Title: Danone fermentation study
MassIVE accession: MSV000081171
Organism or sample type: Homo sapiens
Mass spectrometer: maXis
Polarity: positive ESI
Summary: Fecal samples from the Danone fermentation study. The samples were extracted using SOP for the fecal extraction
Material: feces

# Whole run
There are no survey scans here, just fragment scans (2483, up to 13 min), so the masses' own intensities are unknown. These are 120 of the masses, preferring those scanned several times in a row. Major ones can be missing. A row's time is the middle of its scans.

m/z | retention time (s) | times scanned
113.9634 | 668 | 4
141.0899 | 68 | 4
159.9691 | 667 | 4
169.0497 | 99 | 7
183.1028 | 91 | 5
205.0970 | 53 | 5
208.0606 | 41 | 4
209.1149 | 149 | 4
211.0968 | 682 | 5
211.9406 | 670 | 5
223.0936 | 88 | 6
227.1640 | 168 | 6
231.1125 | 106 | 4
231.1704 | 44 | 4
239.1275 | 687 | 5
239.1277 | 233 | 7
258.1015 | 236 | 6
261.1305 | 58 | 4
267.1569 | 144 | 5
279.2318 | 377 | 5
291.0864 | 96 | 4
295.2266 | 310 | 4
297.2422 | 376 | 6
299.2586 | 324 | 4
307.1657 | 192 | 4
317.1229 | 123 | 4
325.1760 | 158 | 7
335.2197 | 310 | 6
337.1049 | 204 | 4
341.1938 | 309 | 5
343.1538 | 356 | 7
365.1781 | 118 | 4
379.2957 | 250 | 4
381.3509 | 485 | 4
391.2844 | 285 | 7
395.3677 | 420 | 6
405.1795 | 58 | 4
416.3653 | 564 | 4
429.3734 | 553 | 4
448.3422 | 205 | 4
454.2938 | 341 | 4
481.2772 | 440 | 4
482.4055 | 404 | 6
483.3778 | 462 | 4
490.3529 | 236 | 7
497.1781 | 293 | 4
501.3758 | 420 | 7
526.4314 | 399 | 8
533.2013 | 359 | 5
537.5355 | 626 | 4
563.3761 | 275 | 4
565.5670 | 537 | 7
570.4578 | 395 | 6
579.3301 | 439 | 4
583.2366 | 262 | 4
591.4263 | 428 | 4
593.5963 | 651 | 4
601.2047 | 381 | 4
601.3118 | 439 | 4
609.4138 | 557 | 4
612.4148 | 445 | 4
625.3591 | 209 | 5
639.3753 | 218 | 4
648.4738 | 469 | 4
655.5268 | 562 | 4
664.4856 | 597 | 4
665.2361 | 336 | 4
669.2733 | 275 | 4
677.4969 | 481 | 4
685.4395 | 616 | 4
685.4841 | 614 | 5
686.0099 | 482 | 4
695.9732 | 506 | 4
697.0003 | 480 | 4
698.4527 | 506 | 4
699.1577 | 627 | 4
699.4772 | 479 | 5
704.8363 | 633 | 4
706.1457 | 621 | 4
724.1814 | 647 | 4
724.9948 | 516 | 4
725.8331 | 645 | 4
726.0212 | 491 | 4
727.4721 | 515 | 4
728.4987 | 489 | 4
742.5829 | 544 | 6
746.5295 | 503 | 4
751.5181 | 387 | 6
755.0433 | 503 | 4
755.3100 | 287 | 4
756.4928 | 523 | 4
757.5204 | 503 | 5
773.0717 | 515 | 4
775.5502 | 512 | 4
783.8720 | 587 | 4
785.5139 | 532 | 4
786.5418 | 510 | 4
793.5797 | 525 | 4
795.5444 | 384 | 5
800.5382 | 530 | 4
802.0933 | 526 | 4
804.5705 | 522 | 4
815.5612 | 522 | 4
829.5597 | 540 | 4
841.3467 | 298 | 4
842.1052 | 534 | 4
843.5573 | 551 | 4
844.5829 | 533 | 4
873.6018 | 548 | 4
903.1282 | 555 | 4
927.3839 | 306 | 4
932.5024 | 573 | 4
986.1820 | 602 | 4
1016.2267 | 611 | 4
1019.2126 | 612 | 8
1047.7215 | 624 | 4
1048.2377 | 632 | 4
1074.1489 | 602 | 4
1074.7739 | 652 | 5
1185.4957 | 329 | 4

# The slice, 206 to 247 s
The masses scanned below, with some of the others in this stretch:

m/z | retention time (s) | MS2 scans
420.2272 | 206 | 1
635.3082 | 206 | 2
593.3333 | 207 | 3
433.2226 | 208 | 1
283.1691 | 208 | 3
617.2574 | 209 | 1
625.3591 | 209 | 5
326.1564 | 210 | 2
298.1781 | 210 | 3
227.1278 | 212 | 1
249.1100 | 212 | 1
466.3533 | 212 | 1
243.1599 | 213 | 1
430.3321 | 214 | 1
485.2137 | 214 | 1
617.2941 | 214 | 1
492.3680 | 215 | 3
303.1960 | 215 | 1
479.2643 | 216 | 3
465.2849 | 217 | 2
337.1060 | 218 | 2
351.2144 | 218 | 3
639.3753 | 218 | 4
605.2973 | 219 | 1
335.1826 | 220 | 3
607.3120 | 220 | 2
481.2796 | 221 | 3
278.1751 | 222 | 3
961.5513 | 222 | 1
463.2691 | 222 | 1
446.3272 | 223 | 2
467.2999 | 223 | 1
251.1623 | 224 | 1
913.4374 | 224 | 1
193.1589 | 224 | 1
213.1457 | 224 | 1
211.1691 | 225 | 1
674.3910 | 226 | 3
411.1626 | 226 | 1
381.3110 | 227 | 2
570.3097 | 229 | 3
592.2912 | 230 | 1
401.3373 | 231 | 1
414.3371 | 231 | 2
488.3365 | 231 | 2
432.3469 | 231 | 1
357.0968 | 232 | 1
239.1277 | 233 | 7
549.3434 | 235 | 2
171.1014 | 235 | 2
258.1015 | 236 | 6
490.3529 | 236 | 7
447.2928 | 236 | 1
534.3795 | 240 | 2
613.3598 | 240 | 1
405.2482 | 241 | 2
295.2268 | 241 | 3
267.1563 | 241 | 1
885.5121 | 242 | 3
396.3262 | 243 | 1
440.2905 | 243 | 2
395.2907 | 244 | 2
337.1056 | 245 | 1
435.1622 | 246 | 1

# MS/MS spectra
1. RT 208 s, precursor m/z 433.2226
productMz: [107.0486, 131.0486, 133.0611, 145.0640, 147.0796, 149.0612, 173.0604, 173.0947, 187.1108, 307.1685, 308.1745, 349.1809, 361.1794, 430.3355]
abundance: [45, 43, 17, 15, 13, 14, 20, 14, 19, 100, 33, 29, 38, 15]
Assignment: Likely formula C24H32O7 ([M+H]+, ion C24H33O7+).
Annotated peaks:
  107.0486: C7H7O+
  131.0486: C9H7O+
  145.0640: C10H9O+
  147.0796: C10H11O+
  173.0604: C11H9O2+
  187.1108: C13H15O+
  307.1685: C21H23O2+
  361.1794: C24H25O3+

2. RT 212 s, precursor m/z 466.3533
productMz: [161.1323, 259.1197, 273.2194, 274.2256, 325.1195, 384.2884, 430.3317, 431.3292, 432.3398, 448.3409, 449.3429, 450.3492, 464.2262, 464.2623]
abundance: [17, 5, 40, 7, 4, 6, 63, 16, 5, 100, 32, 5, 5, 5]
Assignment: Ion formula probably C27H48NO5+. Another ion of the same compound would help confirm this.
Annotated peaks:
  161.1323: C12H17+
  384.2884: C25H38NO2+
  430.3317: C27H44NO3+
  448.3409: C27H46NO4+

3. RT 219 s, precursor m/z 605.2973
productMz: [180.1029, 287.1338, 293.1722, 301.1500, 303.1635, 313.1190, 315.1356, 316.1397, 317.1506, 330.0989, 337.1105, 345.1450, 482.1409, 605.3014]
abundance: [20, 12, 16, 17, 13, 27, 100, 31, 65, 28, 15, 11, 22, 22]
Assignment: Ion formula probably C33H41N4O7+.
Annotated peaks:
  287.1338: C11H19N4O5+
  293.1722: C15H23N3O3+•
  301.1500: C12H21N4O5+
  313.1190: C17H17N2O4+
  315.1356: C20H17N3O+•
  317.1506: C20H19N3O+•
  330.0989: C20H14N2O3+•
  337.1105: C23H15NO2+•
  345.1450: C18H21N2O5+
  605.3014: C33H41N4O7+ precursor

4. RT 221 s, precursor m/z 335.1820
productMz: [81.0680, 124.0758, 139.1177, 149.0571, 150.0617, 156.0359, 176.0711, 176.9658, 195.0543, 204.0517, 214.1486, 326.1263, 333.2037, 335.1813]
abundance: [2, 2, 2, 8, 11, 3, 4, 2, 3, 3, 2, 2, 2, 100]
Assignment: Fragments with one fitting formula: 124.0758 C7H10NO+. No formula scored well. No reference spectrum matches.

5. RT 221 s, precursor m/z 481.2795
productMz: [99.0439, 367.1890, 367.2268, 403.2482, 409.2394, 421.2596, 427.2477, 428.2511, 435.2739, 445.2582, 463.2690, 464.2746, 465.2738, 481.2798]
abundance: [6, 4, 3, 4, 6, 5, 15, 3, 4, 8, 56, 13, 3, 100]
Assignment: Ion formula probably C26H41O8+.
Annotated peaks:
  99.0439: C5H7O2+
  367.1890: C23H27O4+
  367.2268: C24H31O3+
  403.2482: C24H35O5+
  421.2596: C24H37O6+
  427.2477: C26H35O5+
  435.2739: C25H39O6+
  445.2582: C26H37O6+
  463.2690: C26H39O7+
  481.2798: C26H41O8+ precursor

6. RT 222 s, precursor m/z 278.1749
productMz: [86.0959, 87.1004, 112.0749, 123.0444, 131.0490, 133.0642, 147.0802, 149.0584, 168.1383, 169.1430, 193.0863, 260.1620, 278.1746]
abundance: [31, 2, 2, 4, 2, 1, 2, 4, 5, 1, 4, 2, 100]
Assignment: [M+H]+ of C16H23NO3, probably O=C(CCCCc1ccc(O)c(O)c1)N1CCCCC1.
Annotated peaks:
  86.0959: C5H12N+ (*N1CCCCC1)
  112.0749: C6H10NO+ (*C(=O)N1CCCCC1)
  123.0444: C7H7O2+ (*Cc1ccc(O)c(O)c1)
  131.0490: C9H7O+
  133.0642: C9H9O+
  147.0802: C10H11O+
  168.1383: C10H18NO+ (*CCCCC(=O)N1CCCCC1)
  193.0863: C11H13O3+ (*C(=O)CCCCc1ccc(O)c(O)c1)
  278.1746: C16H24NO3+ precursor
Candidates for C16H23NO3 [M+H]+, with the chance of each:
  O=C(CCCCc1ccc(O)c(O)c1)N1CCCCC1: 78%
  something else: 22%

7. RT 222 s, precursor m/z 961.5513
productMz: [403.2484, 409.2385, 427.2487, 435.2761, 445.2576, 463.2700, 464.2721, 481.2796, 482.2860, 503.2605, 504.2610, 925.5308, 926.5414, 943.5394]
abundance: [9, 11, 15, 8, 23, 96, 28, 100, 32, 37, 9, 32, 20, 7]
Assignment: Ion formula probably C52H81O16+.
Annotated peaks:
  403.2484: C24H35O5+
  409.2385: C26H33O4+
  427.2487: C26H35O5+
  445.2576: C26H37O6+
  463.2700: C26H39O7+
  481.2796: C26H41O8+
  482.2860: C26H42O8+•
  925.5308: C52H77O14+
  926.5414: C52H78O14+•
  943.5394: C52H79O15+

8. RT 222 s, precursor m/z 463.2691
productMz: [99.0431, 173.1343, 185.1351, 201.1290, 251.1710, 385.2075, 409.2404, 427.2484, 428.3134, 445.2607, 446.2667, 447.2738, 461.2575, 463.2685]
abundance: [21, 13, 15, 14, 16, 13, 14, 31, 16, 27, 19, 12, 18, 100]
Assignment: The ion is C26H39O7+.

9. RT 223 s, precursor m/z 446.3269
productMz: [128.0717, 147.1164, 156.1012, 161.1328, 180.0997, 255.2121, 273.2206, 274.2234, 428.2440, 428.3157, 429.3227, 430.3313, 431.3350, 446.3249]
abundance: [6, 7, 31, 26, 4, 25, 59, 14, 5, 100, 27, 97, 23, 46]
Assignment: The ion is C27H44NO4+.
Annotated peaks:
  147.1164: C11H15+
  156.1012: C8H14NO2+
  161.1328: C12H17+
  273.2206: C19H29O+
  428.3157: C27H42NO3+
  429.3227: C27H43NO3+•
  446.3249: C27H44NO4+ precursor

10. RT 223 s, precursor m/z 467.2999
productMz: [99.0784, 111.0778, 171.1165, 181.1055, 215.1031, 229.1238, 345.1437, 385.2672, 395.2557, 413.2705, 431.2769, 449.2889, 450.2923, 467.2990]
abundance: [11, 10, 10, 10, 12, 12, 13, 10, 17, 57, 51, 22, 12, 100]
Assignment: Ion formula probably C26H43O7+.

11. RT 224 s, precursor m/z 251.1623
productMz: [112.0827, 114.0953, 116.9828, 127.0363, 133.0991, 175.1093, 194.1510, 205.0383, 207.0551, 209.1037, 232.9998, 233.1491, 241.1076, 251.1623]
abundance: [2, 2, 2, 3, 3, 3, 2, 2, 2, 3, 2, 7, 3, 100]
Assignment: Ion formula probably C13H24NaO3+. A better scan would help confirm this.

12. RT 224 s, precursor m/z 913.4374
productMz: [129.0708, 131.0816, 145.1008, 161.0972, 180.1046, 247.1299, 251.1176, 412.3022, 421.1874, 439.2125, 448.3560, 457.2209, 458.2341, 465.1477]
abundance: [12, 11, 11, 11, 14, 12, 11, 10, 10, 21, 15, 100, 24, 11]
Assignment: The ion is C52H65O14+. A better scan would help confirm this.
Annotated peaks:
  145.1008: C11H13+
  439.2125: C26H31O6+
  448.3560: C28H48O4+•
  457.2209: C26H33O7+
  465.1477: C33H21O3+

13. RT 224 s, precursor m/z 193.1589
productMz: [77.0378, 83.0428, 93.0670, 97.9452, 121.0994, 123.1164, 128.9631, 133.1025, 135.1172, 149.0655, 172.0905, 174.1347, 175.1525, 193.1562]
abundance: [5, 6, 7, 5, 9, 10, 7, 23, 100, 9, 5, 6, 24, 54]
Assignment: Fragments with one fitting formula: 135.1172 C10H15+, 123.1164 C9H15+, 77.0378 C6H5+. Ranked ion formulas (unconfirmed): C13H21O+ 0.19. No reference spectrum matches.

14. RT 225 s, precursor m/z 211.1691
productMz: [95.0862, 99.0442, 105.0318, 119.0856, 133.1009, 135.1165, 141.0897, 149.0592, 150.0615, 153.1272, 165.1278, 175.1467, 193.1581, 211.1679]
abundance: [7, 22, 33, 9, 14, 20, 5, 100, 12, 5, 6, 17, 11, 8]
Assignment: The ion is C13H23O2+. A better scan would help confirm this. Some main peaks are unassigned, so the spectrum may be mixed.

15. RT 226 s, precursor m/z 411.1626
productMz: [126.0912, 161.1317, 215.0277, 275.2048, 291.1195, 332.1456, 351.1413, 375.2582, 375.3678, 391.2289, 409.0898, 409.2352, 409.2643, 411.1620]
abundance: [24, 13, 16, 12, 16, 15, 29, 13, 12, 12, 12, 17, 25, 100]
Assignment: Ion formula probably C18H28NaO9+. A better scan would help confirm this.

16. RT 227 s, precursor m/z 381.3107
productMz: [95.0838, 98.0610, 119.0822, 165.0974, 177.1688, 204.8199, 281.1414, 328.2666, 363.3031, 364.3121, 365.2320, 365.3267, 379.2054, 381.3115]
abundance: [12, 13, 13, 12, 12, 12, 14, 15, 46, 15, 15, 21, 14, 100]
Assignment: Ion formula probably C22H41N2O3+. A better scan would help confirm this.

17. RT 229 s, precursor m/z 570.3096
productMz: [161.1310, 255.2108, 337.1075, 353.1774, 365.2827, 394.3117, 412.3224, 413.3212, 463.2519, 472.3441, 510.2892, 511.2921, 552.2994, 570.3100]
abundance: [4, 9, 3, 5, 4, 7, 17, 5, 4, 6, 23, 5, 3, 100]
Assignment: Likely formula C29H47NO8S ([M+H]+, ion C29H48NO8S+). Class: Steroids and steroid derivatives.
Annotated peaks:
  255.2108: C19H27+
  353.1774: C19H29O4S+
  365.2827: C26H37O+
  394.3117: C24H44NOS+
  463.2519: C26H39O5S+
  510.2892: C27H44NO6S+
  552.2994: C29H46NO7S+
  570.3100: C29H48NO8S+ precursor

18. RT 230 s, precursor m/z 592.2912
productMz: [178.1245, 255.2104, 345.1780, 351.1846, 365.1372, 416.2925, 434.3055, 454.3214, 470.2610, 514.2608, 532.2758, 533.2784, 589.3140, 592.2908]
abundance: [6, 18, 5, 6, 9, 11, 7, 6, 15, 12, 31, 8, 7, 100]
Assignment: Elutes with scan 17, and together they fit one molecule, C29H47NO8S, as [M+H]+ there and [M+Na]+ here. So this ion is probably C29H47NNaO8S+.

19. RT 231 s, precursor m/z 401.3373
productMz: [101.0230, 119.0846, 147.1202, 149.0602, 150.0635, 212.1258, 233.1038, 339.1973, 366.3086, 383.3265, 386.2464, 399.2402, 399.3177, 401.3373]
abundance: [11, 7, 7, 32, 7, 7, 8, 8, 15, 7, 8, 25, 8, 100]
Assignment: Ion formula probably C22H45N2O4+. Another ion of the same compound would help confirm this.

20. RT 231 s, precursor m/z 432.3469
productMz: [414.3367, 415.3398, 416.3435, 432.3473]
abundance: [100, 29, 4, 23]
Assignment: [M+H]+ of C27H45NO3; a weak lead is CC1CNC2C(C)C3C(CC4C5CCC6CC(O)CCC6(C)C5CCC43C)OC2(O)C1 or something close to it. Class: Steroids and steroid derivatives.
Annotated peaks:
  414.3367: C27H44NO2+
  432.3473: C27H46NO3+ precursor
Candidates for C27H45NO3 [M+H]+, with the chance of each:
  CC1CNC2C(C)C3C(CC4C5CCC6CC(O)CCC6(C)C5CCC43C)OC2(O)C1: 35%
  CC1CNC2(CC1O)OC1CC3C4CCC5CC(O)CCC5(C)C4CCC3(C)C1C2C: 6%
  Peimine, CC1CCC2N(C1)CC1C3CC4C(CC(O)C5CC(O)CCC54C)C3CCC1C2(C)O: 3%
  something else: 56%

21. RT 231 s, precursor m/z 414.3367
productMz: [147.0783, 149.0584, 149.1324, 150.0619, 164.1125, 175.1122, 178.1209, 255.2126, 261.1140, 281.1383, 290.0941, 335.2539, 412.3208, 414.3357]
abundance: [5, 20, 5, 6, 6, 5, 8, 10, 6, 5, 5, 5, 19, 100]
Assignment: Ion formula probably C27H44NO2+. A better scan would help confirm this.

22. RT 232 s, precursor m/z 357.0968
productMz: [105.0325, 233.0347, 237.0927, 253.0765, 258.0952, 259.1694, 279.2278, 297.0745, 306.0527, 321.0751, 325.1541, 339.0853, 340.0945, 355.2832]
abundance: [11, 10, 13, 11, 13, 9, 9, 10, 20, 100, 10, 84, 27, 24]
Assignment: Likely formula C19H16O7 ([M+H]+, ion C19H17O7+).
Annotated peaks:
  105.0325: C7H5O+
  297.0745: C17H13O5+
  306.0527: C18H10O5+•
  321.0751: C19H13O5+
  339.0853: C19H15O6+
  340.0945: C19H16O6+•
Candidates for C19H16O7 [M+H]+, with the chance of each:
  Komodoquinone B, CC1(O)Cc2c(O)c3c(c(O)c2C(O)C1)C(=O)c1c(O)cccc1C3=O: 5%
  COc1cccc2c1C(=O)c1c(O)c3c(c(O)c1C2=O)CC(O)CC3O: 4%
  beta1-Rhodomycinon, CC1(O)CCc2c(O)c3c(c(O)c2C1O)C(=O)c1cccc(O)c1C3=O: 4%
  something else: 87%

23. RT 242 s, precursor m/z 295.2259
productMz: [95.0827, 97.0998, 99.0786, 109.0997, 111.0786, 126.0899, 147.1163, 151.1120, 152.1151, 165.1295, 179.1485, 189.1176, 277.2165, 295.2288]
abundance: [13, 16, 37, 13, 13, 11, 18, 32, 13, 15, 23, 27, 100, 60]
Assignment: Fragments with one fitting formula: 151.1120 C10H15O+, 147.1163 C11H15+. No formula scored well. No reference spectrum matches.

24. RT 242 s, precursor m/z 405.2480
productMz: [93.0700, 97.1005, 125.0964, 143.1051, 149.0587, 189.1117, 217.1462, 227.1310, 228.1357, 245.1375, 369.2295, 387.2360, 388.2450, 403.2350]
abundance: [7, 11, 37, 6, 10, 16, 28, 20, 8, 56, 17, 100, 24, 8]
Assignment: Ion formula probably C20H37O8+.
Annotated peaks:
  93.0700: C7H9+
  97.1005: C7H13+
  125.0964: C8H13O+
  149.0587: C9H9O2+
  189.1117: C9H17O4+
  245.1375: C12H21O5+
  387.2360: C20H35O7+

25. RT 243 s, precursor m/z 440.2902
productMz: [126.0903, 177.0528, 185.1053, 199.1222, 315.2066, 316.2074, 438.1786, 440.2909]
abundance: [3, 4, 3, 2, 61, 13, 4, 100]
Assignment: Likely formula C26H37N3O3 ([M+H]+, ion C26H38N3O3+). A better scan would help confirm this.
Annotated peaks:
  126.0903: C7H12NO+
  315.2066: C19H27N2O2+
  440.2909: C26H38N3O3+ precursor

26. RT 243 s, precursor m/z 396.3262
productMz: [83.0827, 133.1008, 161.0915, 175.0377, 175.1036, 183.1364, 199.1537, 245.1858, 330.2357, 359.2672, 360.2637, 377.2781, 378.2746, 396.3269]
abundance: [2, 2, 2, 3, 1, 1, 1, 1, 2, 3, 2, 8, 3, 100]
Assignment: Fragments with one fitting formula: 161.0915 C6H13N2O3+, 133.1008 C10H13+. No formula scored well. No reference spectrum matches.

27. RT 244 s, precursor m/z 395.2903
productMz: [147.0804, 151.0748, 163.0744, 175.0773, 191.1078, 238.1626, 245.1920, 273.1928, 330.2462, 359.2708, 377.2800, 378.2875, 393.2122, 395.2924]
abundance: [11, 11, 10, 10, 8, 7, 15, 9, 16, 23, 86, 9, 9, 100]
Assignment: Losses from the precursor: H2O to 377.2800. Ranked ion formulas (unconfirmed): C22H39N2O4+ 0.87; C20H44O5P+ 0.11. The first would be C22H38N2O4 as [M+H]+. If C22H39N2O4+: peaks explained: 377.2800 C22H37N2O3+, 163.0744 C10H11O2+, 151.0748 C9H11O2+, 147.0804 C10H11O+. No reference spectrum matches.

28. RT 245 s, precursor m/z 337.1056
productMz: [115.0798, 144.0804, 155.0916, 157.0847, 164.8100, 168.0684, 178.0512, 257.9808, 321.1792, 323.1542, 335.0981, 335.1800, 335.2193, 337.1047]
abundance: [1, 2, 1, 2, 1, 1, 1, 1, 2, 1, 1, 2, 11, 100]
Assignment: Ion formula probably C18H18NaO5+. Another ion of the same compound would help confirm this.

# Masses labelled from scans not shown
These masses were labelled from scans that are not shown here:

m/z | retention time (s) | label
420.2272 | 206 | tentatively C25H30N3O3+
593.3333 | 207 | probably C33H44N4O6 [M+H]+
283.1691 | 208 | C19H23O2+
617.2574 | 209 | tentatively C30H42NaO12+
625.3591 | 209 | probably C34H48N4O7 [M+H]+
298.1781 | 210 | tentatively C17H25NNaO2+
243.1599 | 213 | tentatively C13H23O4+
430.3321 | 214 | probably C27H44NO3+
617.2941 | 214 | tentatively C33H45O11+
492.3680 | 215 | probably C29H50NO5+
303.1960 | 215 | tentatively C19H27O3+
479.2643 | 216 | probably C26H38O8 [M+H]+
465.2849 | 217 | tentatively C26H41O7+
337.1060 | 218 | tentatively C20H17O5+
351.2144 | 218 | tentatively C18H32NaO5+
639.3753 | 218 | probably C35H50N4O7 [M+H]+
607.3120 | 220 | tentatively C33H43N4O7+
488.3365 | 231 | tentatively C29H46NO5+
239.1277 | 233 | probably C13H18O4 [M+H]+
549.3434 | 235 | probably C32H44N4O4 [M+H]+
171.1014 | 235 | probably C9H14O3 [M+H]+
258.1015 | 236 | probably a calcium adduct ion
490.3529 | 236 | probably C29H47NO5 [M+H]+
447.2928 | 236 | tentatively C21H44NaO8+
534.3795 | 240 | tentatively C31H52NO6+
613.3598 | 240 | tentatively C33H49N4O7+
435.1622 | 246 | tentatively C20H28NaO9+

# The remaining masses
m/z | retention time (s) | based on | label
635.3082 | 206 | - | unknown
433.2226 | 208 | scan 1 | probably C24H32O7 [M+H]+
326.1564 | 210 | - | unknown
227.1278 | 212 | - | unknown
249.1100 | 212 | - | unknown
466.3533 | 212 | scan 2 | tentatively C27H48NO5+
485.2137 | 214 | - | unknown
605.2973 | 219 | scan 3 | tentatively C33H41N4O7+
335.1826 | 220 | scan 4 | unknown
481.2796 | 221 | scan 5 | tentatively C26H41O8+
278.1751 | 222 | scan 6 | likely O=C(CCCCc1ccc(O)c(O)c1)N1CCCCC1, C16H23NO3 [M+H]+
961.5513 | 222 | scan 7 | tentatively C52H81O16+
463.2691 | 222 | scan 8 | probably C26H39O7+
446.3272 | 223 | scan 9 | C27H44NO4+
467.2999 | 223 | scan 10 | tentatively C26H43O7+
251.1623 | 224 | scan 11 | tentatively C13H24NaO3+
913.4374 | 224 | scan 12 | probably C52H65O14+
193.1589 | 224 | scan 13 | unknown
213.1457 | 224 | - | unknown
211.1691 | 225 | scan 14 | probably C13H23O2+ (the spectrum may be mixed)
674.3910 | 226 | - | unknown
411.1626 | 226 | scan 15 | tentatively C18H28NaO9+
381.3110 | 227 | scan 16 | tentatively C22H41N2O3+
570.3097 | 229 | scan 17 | probably C29H47NO8S [M+H]+
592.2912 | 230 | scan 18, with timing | probably [M+Na]+ of the molecule that gives 570.3097 (C29H47NO8S)
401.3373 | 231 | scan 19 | tentatively C22H45N2O4+
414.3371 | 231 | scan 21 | tentatively C27H44NO2+
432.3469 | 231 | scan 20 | tentatively CC1CNC2C(C)C3C(CC4C5CCC6CC(O)CCC6(C)C5CCC43C)OC2(O)C1 or an isomer, C27H45NO3 [M+H]+
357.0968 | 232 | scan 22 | probably C19H16O7 [M+H]+
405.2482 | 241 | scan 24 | tentatively C20H37O8+
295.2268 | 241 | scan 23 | unknown
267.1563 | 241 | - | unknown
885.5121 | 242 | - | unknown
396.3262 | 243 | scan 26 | unknown
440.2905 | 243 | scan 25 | probably C26H37N3O3 [M+H]+
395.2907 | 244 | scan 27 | unknown
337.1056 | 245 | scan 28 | tentatively C18H18NaO5+

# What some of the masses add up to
- At 229 s, 2 masses probably come from one molecule, C29H47NO8S: 570.3097 [M+H]+ and 592.2912 [M+Na]+.